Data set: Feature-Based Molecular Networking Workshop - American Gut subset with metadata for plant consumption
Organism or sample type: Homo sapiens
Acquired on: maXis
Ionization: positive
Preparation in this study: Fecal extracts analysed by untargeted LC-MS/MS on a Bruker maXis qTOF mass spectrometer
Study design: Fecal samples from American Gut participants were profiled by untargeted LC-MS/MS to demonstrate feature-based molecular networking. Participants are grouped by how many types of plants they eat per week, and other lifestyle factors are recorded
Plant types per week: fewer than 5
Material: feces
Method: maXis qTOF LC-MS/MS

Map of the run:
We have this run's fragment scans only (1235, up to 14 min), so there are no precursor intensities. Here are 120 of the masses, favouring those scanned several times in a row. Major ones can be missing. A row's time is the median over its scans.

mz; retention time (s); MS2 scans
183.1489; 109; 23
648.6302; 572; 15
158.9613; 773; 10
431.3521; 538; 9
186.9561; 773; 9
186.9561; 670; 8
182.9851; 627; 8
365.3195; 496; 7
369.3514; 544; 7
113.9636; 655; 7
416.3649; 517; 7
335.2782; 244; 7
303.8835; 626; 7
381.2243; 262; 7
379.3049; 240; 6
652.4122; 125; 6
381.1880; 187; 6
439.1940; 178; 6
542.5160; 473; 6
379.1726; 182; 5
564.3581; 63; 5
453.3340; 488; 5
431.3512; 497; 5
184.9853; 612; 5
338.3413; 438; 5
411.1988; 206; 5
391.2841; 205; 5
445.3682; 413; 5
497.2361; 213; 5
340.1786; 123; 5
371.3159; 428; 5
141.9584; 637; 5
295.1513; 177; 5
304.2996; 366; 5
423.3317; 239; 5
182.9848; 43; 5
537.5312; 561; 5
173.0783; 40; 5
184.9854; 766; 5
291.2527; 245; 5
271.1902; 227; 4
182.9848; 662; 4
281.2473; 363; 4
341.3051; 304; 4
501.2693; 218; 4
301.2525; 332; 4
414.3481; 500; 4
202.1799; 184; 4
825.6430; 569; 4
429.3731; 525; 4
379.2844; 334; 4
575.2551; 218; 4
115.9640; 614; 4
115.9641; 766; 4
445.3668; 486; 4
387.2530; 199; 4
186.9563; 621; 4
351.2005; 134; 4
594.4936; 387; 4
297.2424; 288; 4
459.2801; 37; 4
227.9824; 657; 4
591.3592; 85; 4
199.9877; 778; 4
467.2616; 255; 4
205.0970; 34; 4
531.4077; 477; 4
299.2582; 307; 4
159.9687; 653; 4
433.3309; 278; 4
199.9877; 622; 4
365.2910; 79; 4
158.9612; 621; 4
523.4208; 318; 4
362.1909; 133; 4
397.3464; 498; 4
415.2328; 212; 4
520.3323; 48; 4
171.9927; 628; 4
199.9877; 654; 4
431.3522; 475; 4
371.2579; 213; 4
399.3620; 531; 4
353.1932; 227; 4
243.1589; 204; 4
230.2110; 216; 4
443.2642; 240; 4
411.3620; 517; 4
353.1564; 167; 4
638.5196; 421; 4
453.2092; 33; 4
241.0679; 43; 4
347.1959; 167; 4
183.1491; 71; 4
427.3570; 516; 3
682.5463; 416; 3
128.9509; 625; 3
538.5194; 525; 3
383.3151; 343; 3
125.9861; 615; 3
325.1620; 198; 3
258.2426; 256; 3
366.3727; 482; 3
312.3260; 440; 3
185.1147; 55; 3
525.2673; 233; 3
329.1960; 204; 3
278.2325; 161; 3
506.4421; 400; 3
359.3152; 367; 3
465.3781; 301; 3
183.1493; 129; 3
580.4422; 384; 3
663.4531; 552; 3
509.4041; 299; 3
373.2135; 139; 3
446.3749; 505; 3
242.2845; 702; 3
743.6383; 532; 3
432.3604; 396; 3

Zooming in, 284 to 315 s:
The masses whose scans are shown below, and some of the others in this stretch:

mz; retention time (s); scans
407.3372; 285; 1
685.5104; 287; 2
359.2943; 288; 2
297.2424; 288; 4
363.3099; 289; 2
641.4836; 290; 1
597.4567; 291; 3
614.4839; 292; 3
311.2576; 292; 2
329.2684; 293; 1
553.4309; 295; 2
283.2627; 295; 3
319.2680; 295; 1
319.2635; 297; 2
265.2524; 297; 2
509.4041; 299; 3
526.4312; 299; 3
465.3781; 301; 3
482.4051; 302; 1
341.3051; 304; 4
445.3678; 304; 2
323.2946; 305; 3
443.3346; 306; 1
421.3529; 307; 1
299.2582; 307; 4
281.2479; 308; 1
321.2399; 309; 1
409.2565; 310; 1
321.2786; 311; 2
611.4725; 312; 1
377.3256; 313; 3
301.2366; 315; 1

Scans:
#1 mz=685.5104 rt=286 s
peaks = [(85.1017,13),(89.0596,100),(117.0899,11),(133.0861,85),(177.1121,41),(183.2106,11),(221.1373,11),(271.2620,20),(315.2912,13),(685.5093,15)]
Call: [M+H]+ of C35H72O12; a weak lead is CCCCCCCCCCCCCOCCOCCOCCOCCOCCOCCOCCOCCOCCOCCOCCO or something close to it. Class: Organooxygen compounds.
Peaks: 685.5093 precursor; 183.2106 C13H27+; 177.1121 C8H17O4+; 133.0861 C6H13O3+; 89.0596 C4H9O2+; 85.1017 C6H13+
Candidates for C35H72O12 [M+H]+, with the chance of each: CCCCCCCCCCCCCOCCOCCOCCOCCOCCOCCOCCOCCOCCOCCOCCO: 0.28; CC(C)CCCCCCCCCCOCCOCCOCCOCCOCCOCCOCCOCCOCCOCCOCCO: 0.04; other: 0.68

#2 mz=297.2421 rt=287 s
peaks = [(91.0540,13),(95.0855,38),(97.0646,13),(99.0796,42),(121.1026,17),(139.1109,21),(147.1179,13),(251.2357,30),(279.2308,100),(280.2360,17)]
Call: The ion is C18H33O3+.
Peaks: 279.2308 C18H31O2+ (loss of H2O); 139.1109 C9H15O+; 99.0796 C6H11O+; 97.0646 C6H9O+; 95.0855 C7H11+; 91.0540 C7H7+

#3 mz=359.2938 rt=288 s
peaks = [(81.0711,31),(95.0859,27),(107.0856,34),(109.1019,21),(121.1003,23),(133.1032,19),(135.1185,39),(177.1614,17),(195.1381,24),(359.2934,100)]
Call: The ion is C24H39O2+. A better scan would help confirm this.

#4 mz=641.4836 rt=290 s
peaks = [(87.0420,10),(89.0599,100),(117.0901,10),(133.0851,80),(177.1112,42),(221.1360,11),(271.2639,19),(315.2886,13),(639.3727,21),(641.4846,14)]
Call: Ion formula probably C33H69O11+. The call may need more than this one scan.
Peaks: 641.4846 precursor; 315.2886 C19H39O3+; 271.2639 C17H35O2+; 177.1112 C8H17O4+; 133.0851 C6H13O3+; 117.0901 C6H13O2+; 89.0599 C4H9O2+
Candidates for C33H68O11 [M+H]+, with the chance of each: C13-Alcohol-10-ethoxylate, CCCCCCCCCCCCCOCCOCCOCCOCCOCCOCCOCCOCCOCCOCCO: 0.25; other: 0.75

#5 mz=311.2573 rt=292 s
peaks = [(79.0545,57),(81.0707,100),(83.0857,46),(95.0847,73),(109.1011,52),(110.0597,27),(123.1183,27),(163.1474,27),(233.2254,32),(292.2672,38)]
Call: The ion is C19H35O3+. This ion alone may not settle the call.
Peaks: 233.2254 C17H29+ (loss of C2H6O3); 163.1474 C12H19+; 109.1011 C8H13+; 95.0847 C7H11+; 83.0857 C6H11+; 81.0707 C6H9+; 79.0545 C6H7+

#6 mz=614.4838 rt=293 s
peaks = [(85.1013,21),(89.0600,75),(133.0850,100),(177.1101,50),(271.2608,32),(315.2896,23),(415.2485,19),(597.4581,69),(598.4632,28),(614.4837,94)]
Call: Ion formula probably C31H68NO10+. This ion alone may not settle the call.
Peaks: 614.4837 precursor; 597.4581 C31H65O10+ (loss of NH3); 315.2896 C19H39O3+; 133.0850 C6H13O3+; 89.0600 C4H9O2+; 85.1013 C6H13+

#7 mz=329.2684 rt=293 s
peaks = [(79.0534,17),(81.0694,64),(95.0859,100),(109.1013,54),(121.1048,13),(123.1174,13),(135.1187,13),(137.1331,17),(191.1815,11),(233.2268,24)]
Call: [M+H]+ of C19H36O4; a weak lead is Avocadene 1-acetate, C=CCCCCCCCCCCCC(O)CC(O)COC(C)=O or something close to it. Class: Fatty Acyls.
Peaks: 233.2268 C17H29+; 137.1331 C10H17+; 123.1174 C9H15+; 109.1013 C8H13+; 95.0859 C7H11+; 81.0694 C6H9+; 79.0534 C6H7+

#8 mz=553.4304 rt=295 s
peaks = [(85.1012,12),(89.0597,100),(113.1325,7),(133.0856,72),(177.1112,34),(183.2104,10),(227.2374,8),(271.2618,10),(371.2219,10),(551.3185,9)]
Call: Likely formula C29H60O9 ([M+H]+, ion C29H61O9+).
Peaks: 227.2374 C15H31O+; 183.2104 C13H27+; 177.1112 C8H17O4+; 133.0856 C6H13O3+; 113.1325 C8H17+; 89.0597 C4H9O2+; 85.1012 C6H13+
Candidates for C29H60O9 [M+H]+, with the chance of each: CCCCCCCCCCCCCOCCOCCOCCOCCOCCOCCOCCOCCO: 0.26; CC(C)CCCCCCCCCCOCCOCCOCCOCCOCCOCCOCCOCCO: 0.05; other: 0.69

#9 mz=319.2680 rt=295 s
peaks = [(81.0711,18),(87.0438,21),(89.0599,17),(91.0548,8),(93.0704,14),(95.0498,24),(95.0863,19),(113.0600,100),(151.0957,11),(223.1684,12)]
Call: Fragments with one fitting formula: 113.0600 C6H9O2+, 93.0704 C7H9+, 91.0548 C7H7+, 89.0599 C4H9O2+, 87.0438 C4H7O2+. Often a marker: 89.0599 (polyethylene glycol unit); isomers are possible. No formula scored well. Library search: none.

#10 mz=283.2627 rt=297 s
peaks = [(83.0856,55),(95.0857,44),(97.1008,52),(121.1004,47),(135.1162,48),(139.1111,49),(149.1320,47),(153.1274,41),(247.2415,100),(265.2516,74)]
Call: The ion is C18H35O2+.
Peaks: 265.2516 C18H33O+ (loss of H2O); 247.2415 C18H31+ (loss of 2 H2O); 153.1274 C10H17O+; 149.1320 C11H17+; 139.1111 C9H15O+; 135.1162 C10H15+; 121.1004 C9H13+; 97.1008 C7H13+; 95.0857 C7H11+; 83.0856 C6H11+

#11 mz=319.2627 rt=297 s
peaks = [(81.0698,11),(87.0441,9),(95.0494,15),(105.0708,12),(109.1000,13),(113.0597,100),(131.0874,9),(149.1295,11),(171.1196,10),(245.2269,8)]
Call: The ion is C21H35O2+. A better scan would help confirm this.
Peaks: 245.2269 C18H29+ (loss of C3H6O2); 113.0597 C6H9O2+; 105.0708 C8H9+; 95.0494 C6H7O+; 87.0441 C4H7O2+; 81.0698 C6H9+

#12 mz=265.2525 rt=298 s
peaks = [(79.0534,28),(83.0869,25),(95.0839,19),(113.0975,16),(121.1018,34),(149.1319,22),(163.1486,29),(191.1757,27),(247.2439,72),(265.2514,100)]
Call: The ion is C18H33O+.

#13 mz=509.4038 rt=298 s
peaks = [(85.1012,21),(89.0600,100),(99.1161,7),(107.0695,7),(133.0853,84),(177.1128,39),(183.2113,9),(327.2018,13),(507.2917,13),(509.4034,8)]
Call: Likely formula C27H56O8 ([M+H]+, ion C27H57O8+). Class: Organooxygen compounds.
Peaks: 509.4034 precursor; 327.2018 C14H31O8+; 183.2113 C13H27+; 107.0695 C4H11O3+; 99.1161 C7H15+; 85.1012 C6H13+
Candidates for C27H56O8 [M+H]+, with the chance of each: CCCCCCCCCCCCCOCCOCCOCCOCCOCCOCCOCCO: 0.13; CC(C)CCCCCCCCCCOCCOCCOCCOCCOCCOCCOCCO: 0.09; other: 0.78

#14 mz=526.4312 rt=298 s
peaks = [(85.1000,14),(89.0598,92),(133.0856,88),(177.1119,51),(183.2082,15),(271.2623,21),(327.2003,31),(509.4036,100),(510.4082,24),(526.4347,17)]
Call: Comes out with scan 13, and the two masses fit one molecule, C27H56O8, as [M+H]+ there and [M+NH4]+ here. So this ion is probably C27H60NO8+.
Peaks: 526.4347 precursor; 509.4036 C27H57O8+ (loss of NH3); 327.2003 C14H31O8+; 271.2623 C17H35O2+
Candidates for C27H56O8 [M+NH4]+, with the chance of each: CCCCCCCCCCCCCOCCOCCOCCOCCOCCOCCOCCO: 0.17; CC(C)CCCCCCCCCCOCCOCCOCCOCCOCCOCCOCCO: 0.16; other: 0.67

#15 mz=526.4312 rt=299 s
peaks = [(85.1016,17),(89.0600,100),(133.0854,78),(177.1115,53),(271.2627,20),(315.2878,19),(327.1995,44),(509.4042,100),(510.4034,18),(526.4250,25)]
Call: Comes out with scan 13, and together they fit one molecule, C27H56O8, as [M+H]+ there and [M+NH4]+ here. The ion is then C27H60NO8+.
Peaks: 526.4250 precursor; 509.4042 C27H57O8+ (loss of NH3); 271.2627 C17H35O2+; 85.1016 C6H13+
Candidates for C27H56O8 [M+NH4]+, with the chance of each: CCCCCCCCCCCCCOCCOCCOCCOCCOCCOCCOCCO: 0.17; CC(C)CCCCCCCCCCOCCOCCOCCOCCOCCOCCOCCO: 0.16; other: 0.67

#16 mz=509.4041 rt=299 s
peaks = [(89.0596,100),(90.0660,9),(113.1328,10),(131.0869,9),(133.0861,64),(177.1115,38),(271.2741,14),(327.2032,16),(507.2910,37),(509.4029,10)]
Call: Likely formula C27H56O8 ([M+H]+, ion C27H57O8+). Class: Organooxygen compounds.
Peaks: 509.4029 precursor; 113.1328 C8H17+

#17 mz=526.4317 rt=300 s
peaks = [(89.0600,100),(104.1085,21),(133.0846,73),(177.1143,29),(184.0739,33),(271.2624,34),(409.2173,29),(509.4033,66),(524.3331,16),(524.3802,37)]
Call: Appears at about the same time as scan 13, and the two masses fit one molecule, C27H56O8, as [M+H]+ there and [M+NH4]+ here. Without that clue: Fragments with one fitting formula: 89.0600 C4H9O2+. Often a marker: 89.0600 (polyethylene glycol unit); isomers are possible. No formula scored well. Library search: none.

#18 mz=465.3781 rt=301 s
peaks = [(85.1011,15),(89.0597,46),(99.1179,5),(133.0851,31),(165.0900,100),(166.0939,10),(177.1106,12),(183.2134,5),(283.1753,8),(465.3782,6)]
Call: The ion is C25H53O7+. A better scan would help confirm this.

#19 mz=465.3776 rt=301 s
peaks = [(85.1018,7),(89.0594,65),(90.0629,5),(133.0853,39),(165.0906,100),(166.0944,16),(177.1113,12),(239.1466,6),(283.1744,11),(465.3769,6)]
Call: [M+H]+ of C25H52O7; a weak lead is CCCCCCCCCCCCCOCCOCCOCCOCCOCCOCCO or something close to it. Class: Organooxygen compounds.
Peaks: 465.3769 precursor; 283.1744 C12H27O7+; 165.0906 C10H13O2+; 85.1018 C6H13+
Candidates for C25H52O7 [M+H]+, with the chance of each: CCCCCCCCCCCCCOCCOCCOCCOCCOCCOCCO: 0.38; CC(C)CCCCCCCCCCOCCOCCOCCOCCOCCOCCO: 0.06; other: 0.56

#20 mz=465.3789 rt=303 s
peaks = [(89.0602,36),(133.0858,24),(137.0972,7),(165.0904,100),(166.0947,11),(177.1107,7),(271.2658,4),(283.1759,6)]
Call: Likely formula C25H52O7 ([M+H]+, ion C25H53O7+).
Peaks: 283.1759 C12H27O7+; 165.0904 C10H13O2+
Candidates for C25H52O7 [M+H]+, with the chance of each: CCCCCCCCCCCCCOCCOCCOCCOCCOCCOCCO: 0.49; CC(C)CCCCCCCCCCOCCOCCOCCOCCOCCOCCO: 0.04; other: 0.47

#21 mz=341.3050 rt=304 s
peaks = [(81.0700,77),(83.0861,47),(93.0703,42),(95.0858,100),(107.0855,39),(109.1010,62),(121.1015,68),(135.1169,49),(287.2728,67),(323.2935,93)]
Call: Likely formula C21H40O3 ([M+H]+, ion C21H41O3+).
Peaks: 323.2935 C21H39O2+ (loss of H2O); 287.2728 C21H35+ (loss of 3 H2O); 135.1169 C10H15+; 121.1015 C9H13+; 109.1010 C8H13+; 107.0855 C8H11+; 95.0858 C7H11+; 93.0703 C7H9+; 83.0861 C6H11+; 81.0700 C6H9+
Candidates for C21H40O3 [M+H]+, with the chance of each: henicosa-12,15-diene-1,2,4-triol, CCCCCC=CCC=CCCCCCCCC(O)CC(O)CO: 0.27; henicosa-12,15-diene-1,2,3-triol, CCCCCC=CCC=CCCCCCCCCC(O)C(O)CO: 0.05; other: 0.68

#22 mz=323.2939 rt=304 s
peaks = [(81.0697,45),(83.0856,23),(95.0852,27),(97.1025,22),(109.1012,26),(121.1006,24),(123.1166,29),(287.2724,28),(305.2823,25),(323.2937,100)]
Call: Appears at about the same time as scan 21, and together they fit one molecule, C21H40O3, as [M+H]+ there and [M+H-H2O]+ here. So this ion is probably C21H39O2+.
Peaks: 323.2937 precursor; 287.2724 C21H35+ (loss of 2 H2O); 123.1166 C9H15+; 121.1006 C9H13+; 109.1012 C8H13+; 95.0852 C7H11+; 83.0856 C6H11+; 81.0697 C6H9+

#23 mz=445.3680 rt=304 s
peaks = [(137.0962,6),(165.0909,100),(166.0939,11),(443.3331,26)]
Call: Likely formula C29H48O3 ([M+H]+, ion C29H49O3+).
Peaks: 165.0909 C10H13O2+; 137.0962 C9H13O+
Candidates for C29H48O3 [M+H]+, with the chance of each: Cc1c(C)c2c(c(C)c1O)CCC(C)(CCCC(C)CCCC(C)CCCC(C)C=O)O2 (in silico): 0.08; Cc1c(C)c2c(c(C)c1O)CC(=O)C(C)(CCCC(C)CCCC(C)CCCC(C)C)O2: 0.04; Cc1c(C)c2c(c(C)c1O)CCC(C)(CCCC(C)CCCC(C)CCCC1(C)CO1)O2 (in silico): 0.04; other: 0.84

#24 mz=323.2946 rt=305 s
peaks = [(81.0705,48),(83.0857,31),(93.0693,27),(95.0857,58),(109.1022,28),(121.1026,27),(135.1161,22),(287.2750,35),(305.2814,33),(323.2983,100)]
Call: Comes out with scan 21, and together they fit one molecule, C21H40O3, as [M+H]+ there and [M+H-H2O]+ here. Without that clue: Neutral losses: 2 H2O to 287.2750. Fragments with one fitting formula: 95.0857 C7H11+, 93.0693 C7H9+, 83.0857 C6H11+. No formula scored well. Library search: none.

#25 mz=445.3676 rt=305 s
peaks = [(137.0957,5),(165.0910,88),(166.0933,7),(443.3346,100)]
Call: Likely formula C29H48O3 ([M+H]+, ion C29H49O3+).

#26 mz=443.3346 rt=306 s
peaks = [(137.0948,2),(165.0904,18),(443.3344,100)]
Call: Likely formula C23H48O6 ([M+Na]+, ion C23H48NaO6+). Class: Organooxygen compounds. This ion alone may not settle the call.
Peaks: 443.3344 precursor; 165.0904 C10H13O2+

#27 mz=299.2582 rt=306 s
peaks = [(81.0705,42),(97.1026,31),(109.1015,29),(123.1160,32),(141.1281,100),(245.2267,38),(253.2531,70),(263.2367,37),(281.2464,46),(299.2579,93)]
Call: Likely formula C18H34O3 ([M+H]+, ion C18H35O3+).
Peaks: 299.2579 precursor; 263.2367 C18H31O+ (loss of 2 H2O); 253.2531 C17H33O+ (loss of CH2O2); 245.2267 C18H29+ (loss of 3 H2O); 141.1281 C9H17O+; 123.1160 C9H15+; 109.1015 C8H13+; 81.0705 C6H9+
Candidates for C18H34O3 [M+H]+, with the chance of each: 10-Oxooctadecanoic acid, CCCCCCCCC(=O)CCCCCCCCC(=O)O: 0.26; FA 18:1+1O, CCCCCCCCC1OC1CCCCCCCC(=O)O: 0.05; other: 0.69

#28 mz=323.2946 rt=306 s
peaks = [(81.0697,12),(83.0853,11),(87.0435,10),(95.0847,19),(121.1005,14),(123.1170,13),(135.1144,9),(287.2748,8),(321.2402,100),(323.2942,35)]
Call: Appears at about the same time as scan 21, and together they fit one molecule, C21H40O3, as [M+H]+ there and [M+H-H2O]+ here. That would make the ion C21H39O2+.

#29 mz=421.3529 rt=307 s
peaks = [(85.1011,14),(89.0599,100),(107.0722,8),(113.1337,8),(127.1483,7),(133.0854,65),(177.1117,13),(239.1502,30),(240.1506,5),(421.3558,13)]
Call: Appears at about the same time as scan 26, and the two masses fit one molecule, C23H48O6, as [M+Na]+ there and [M+H]+ here. [M+H]+ of C23H48O6; a weak lead is 2-[2-[2-[2-(2-tridecoxyethoxy)ethoxy]ethoxy]ethoxy]ethanol, CCCCCCCCCCCCCOCCOCCOCCOCCOCCO or something close to it. Class: Organooxygen compounds.
Peaks: 421.3558 precursor; 127.1483 C9H19+; 85.1011 C6H13+
Candidates for C23H48O6 [M+H]+, with the chance of each: 2-[2-[2-[2-(2-tridecoxyethoxy)ethoxy]ethoxy]ethoxy]ethanol, CCCCCCCCCCCCCOCCOCCOCCOCCOCCO: 0.27; CC(C)CC(C)CC(C)CC(C)COCCOCCOCCOCCOCCO: 0.04; CC(C)CC(C)CCCC(C)CCOCCOCCOCCOCCOCCO: 0.03; other: 0.66

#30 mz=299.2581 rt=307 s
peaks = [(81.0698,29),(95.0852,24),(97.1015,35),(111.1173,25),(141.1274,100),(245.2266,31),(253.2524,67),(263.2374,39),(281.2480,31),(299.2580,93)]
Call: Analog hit: FA 18:2 | [M+H]+ | delta +18.0106 | +H2O. That gives C18H35O3+. Treat the relationship as a lead only.
Peaks: 299.2580 precursor; 281.2480 C18H33O2+ (loss of H2O); 263.2374 C18H31O+ (loss of 2 H2O); 245.2266 C18H29+ (loss of 3 H2O); 141.1274 C9H17O+; 111.1173 C8H15+; 97.1015 C7H13+; 95.0852 C7H11+; 81.0698 C6H9+

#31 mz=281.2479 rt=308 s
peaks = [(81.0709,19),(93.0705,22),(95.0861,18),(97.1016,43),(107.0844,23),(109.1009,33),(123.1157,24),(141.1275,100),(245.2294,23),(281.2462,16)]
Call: Elutes with scan 27, and the two masses fit one molecule, C18H34O3, as [M+H]+ there and [M+H-H2O]+ here. So this ion is probably C18H33O2+.
Peaks: 281.2462 precursor; 141.1275 C9H17O+; 109.1009 C8H13+; 97.1016 C7H13+; 95.0861 C7H11+; 93.0705 C7H9+; 81.0709 C6H9+

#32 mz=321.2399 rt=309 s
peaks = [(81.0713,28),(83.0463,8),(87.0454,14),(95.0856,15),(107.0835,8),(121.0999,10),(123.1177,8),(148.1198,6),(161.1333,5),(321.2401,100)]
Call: Elutes with scan 27, and together they fit one molecule, C18H34O3, as [M+H]+ there and [M+Na]+ here. The ion is then C18H34NaO3+.

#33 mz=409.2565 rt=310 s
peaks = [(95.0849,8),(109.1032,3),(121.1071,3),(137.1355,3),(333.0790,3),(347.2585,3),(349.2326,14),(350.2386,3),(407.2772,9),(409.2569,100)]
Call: No formula scored well. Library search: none.

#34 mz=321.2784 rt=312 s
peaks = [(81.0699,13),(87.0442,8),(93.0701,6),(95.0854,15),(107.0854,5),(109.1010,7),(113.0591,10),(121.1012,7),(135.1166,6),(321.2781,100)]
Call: The ion is C21H37O2+.
Peaks: 321.2781 precursor; 135.1166 C10H15+; 121.1012 C9H13+; 113.0591 C6H9O2+; 109.1010 C8H13+; 107.0854 C8H11+; 95.0854 C7H11+; 93.0701 C7H9+; 87.0442 C4H7O2+; 81.0699 C6H9+

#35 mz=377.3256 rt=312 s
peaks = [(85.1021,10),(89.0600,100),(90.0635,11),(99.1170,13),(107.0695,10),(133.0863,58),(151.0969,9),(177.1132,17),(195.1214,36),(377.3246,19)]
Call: Likely formula C21H44O5 ([M+H]+, ion C21H45O5+). Class: Organooxygen compounds.
Peaks: 377.3246 precursor; 151.0969 C6H15O4+; 107.0695 C4H11O3+; 99.1170 C7H15+; 85.1021 C6H13+
Candidates for C21H44O5 [M+H]+, with the chance of each: 2-[2-[2-(2-tridecoxyethoxy)ethoxy]ethoxy]ethanol, CCCCCCCCCCCCCOCCOCCOCCOCCO: 0.43; 2-[2-[2-[2-(11-methyldodecoxy)ethoxy]ethoxy]ethoxy]ethanol, CC(C)CCCCCCCCCCOCCOCCOCCOCCO: 0.05; other: 0.52

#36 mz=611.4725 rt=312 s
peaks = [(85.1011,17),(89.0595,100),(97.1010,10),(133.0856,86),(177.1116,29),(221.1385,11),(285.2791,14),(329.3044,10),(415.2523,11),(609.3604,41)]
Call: [M+H]+ of C32H66O10; a weak lead is CCCCCCCCCCCCCCOCCOCCOCCOCCOCCOCCOCCOCCOCCO or something close to it. Class: Organooxygen compounds.
Peaks: 415.2523 C18H39O10+; 329.3044 C20H41O3+; 285.2791 C18H37O2+; 221.1385 C10H21O5+; 177.1116 C8H17O4+; 133.0856 C6H13O3+; 97.1010 C7H13+; 89.0595 C4H9O2+; 85.1011 C6H13+
Candidates for C32H66O10 [M+H]+, with the chance of each: CCCCCCCCCCCCCCOCCOCCOCCOCCOCCOCCOCCOCCOCCO: 0.23; other: 0.77

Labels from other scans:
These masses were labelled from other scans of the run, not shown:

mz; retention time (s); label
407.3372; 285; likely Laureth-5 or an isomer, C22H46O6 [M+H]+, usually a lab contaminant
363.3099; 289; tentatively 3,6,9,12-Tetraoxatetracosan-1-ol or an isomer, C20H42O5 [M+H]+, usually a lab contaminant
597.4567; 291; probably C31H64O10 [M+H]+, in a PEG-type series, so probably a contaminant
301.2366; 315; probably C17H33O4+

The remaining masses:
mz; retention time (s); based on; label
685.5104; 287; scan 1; tentatively CCCCCCCCCCCCCOCCOCCOCCOCCOCCOCCOCCOCCOCCOCCOCCO or an isomer, C35H72O12 [M+H]+, usually a lab contaminant
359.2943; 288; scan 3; probably C24H39O2+
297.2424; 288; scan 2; C18H33O3+
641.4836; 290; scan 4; tentatively C33H69O11+, in a PEG-type series, so probably a contaminant
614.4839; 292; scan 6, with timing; probably [M+NH4]+ of the molecule that gives 597.4567 (C31H64O10), in a PEG-type series, so probably a contaminant
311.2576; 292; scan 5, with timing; probably [M+H-H2O]+ of the molecule that gives 329.2684 (tentatively Avocadene 1-acetate or an isomer)
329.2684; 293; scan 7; tentatively Avocadene 1-acetate or an isomer, C19H36O4 [M+H]+
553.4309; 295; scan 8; probably C29H60O9 [M+H]+, in a PEG-type series, so probably a contaminant
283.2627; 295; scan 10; C18H35O2+
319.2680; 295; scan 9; unknown
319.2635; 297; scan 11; probably C21H35O2+
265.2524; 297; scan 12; probably C18H33O+
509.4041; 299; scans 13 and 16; probably C27H56O8 [M+H]+, in a PEG-type series, so probably a contaminant
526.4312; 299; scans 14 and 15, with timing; probably [M+NH4]+ of the molecule that gives 509.4041 (C27H56O8), in a PEG-type series, so probably a contaminant
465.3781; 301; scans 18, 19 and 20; tentatively CCCCCCCCCCCCCOCCOCCOCCOCCOCCOCCO or an isomer, C25H52O7 [M+H]+, usually a lab contaminant
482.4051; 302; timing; probably [M+NH4]+ of the molecule that gives 465.3781 (tentatively CCCCCCCCCCCCCOCCOCCOCCOCCOCCOCCO or an isomer), usually a lab contaminant
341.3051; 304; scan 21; probably C21H40O3 [M+H]+
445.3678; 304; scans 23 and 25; probably C29H48O3 [M+H]+
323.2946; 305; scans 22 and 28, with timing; probably [M+H-H2O]+ of the molecule that gives 341.3051 (C21H40O3)
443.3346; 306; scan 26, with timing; probably [M+Na]+ of the molecule that gives 421.3529 (C23H48O6), usually a lab contaminant
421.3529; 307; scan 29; tentatively 2-[2-[2-[2-(2-tridecoxyethoxy)ethoxy]ethoxy]ethoxy]ethanol or an isomer, C23H48O6 [M+H]+, usually a lab contaminant
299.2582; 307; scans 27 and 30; probably C18H34O3 [M+H]+
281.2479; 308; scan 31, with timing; probably [M+H-H2O]+ of the molecule that gives 299.2582 (C18H34O3)
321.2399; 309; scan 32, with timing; probably [M+Na]+ of the molecule that gives 299.2582 (C18H34O3)
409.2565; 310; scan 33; unknown
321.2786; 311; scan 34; C21H37O2+
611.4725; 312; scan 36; tentatively CCCCCCCCCCCCCCOCCOCCOCCOCCOCCOCCOCCOCCOCCO or an isomer, C32H66O10 [M+H]+, usually a lab contaminant
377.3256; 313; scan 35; probably C21H44O5 [M+H]+, in a PEG-type series, so probably a contaminant

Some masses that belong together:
- At 291 s, 2 masses probably come from one molecule, C31H64O10, in a PEG-type series, so probably a contaminant: 597.4567 [M+H]+ and 614.4839 [M+NH4]+.
- At 293 s, 2 masses probably come from one molecule, tentatively Avocadene 1-acetate or an isomer (C19H36O4): 329.2684 [M+H]+ and 311.2576 [M+H-H2O]+.
- At 299 s, 2 masses probably come from one molecule, C27H56O8, in a PEG-type series, so probably a contaminant: 509.4041 [M+H]+ and 526.4312 [M+NH4]+.
- At 301 s, 2 masses probably come from one molecule, tentatively CCCCCCCCCCCCCOCCOCCOCCOCCOCCOCCO or an isomer (C25H52O7), usually a lab contaminant: 465.3781 [M+H]+ and 482.4051 [M+NH4]+.
- At 304 s, 2 masses probably come from one molecule, C21H40O3: 341.3051 [M+H]+ and 323.2946 [M+H-H2O]+.
- At 307 s, 2 masses probably come from one molecule, tentatively 2-[2-[2-[2-(2-tridecoxyethoxy)ethoxy]ethoxy]ethoxy]ethanol or an isomer (C23H48O6), usually a lab contaminant: 421.3529 [M+H]+ and 443.3346 [M+Na]+.
- At 307 s, 3 masses probably come from one molecule, C18H34O3: 299.2582 [M+H]+, 321.2399 [M+Na]+ and 281.2479 [M+H-H2O]+.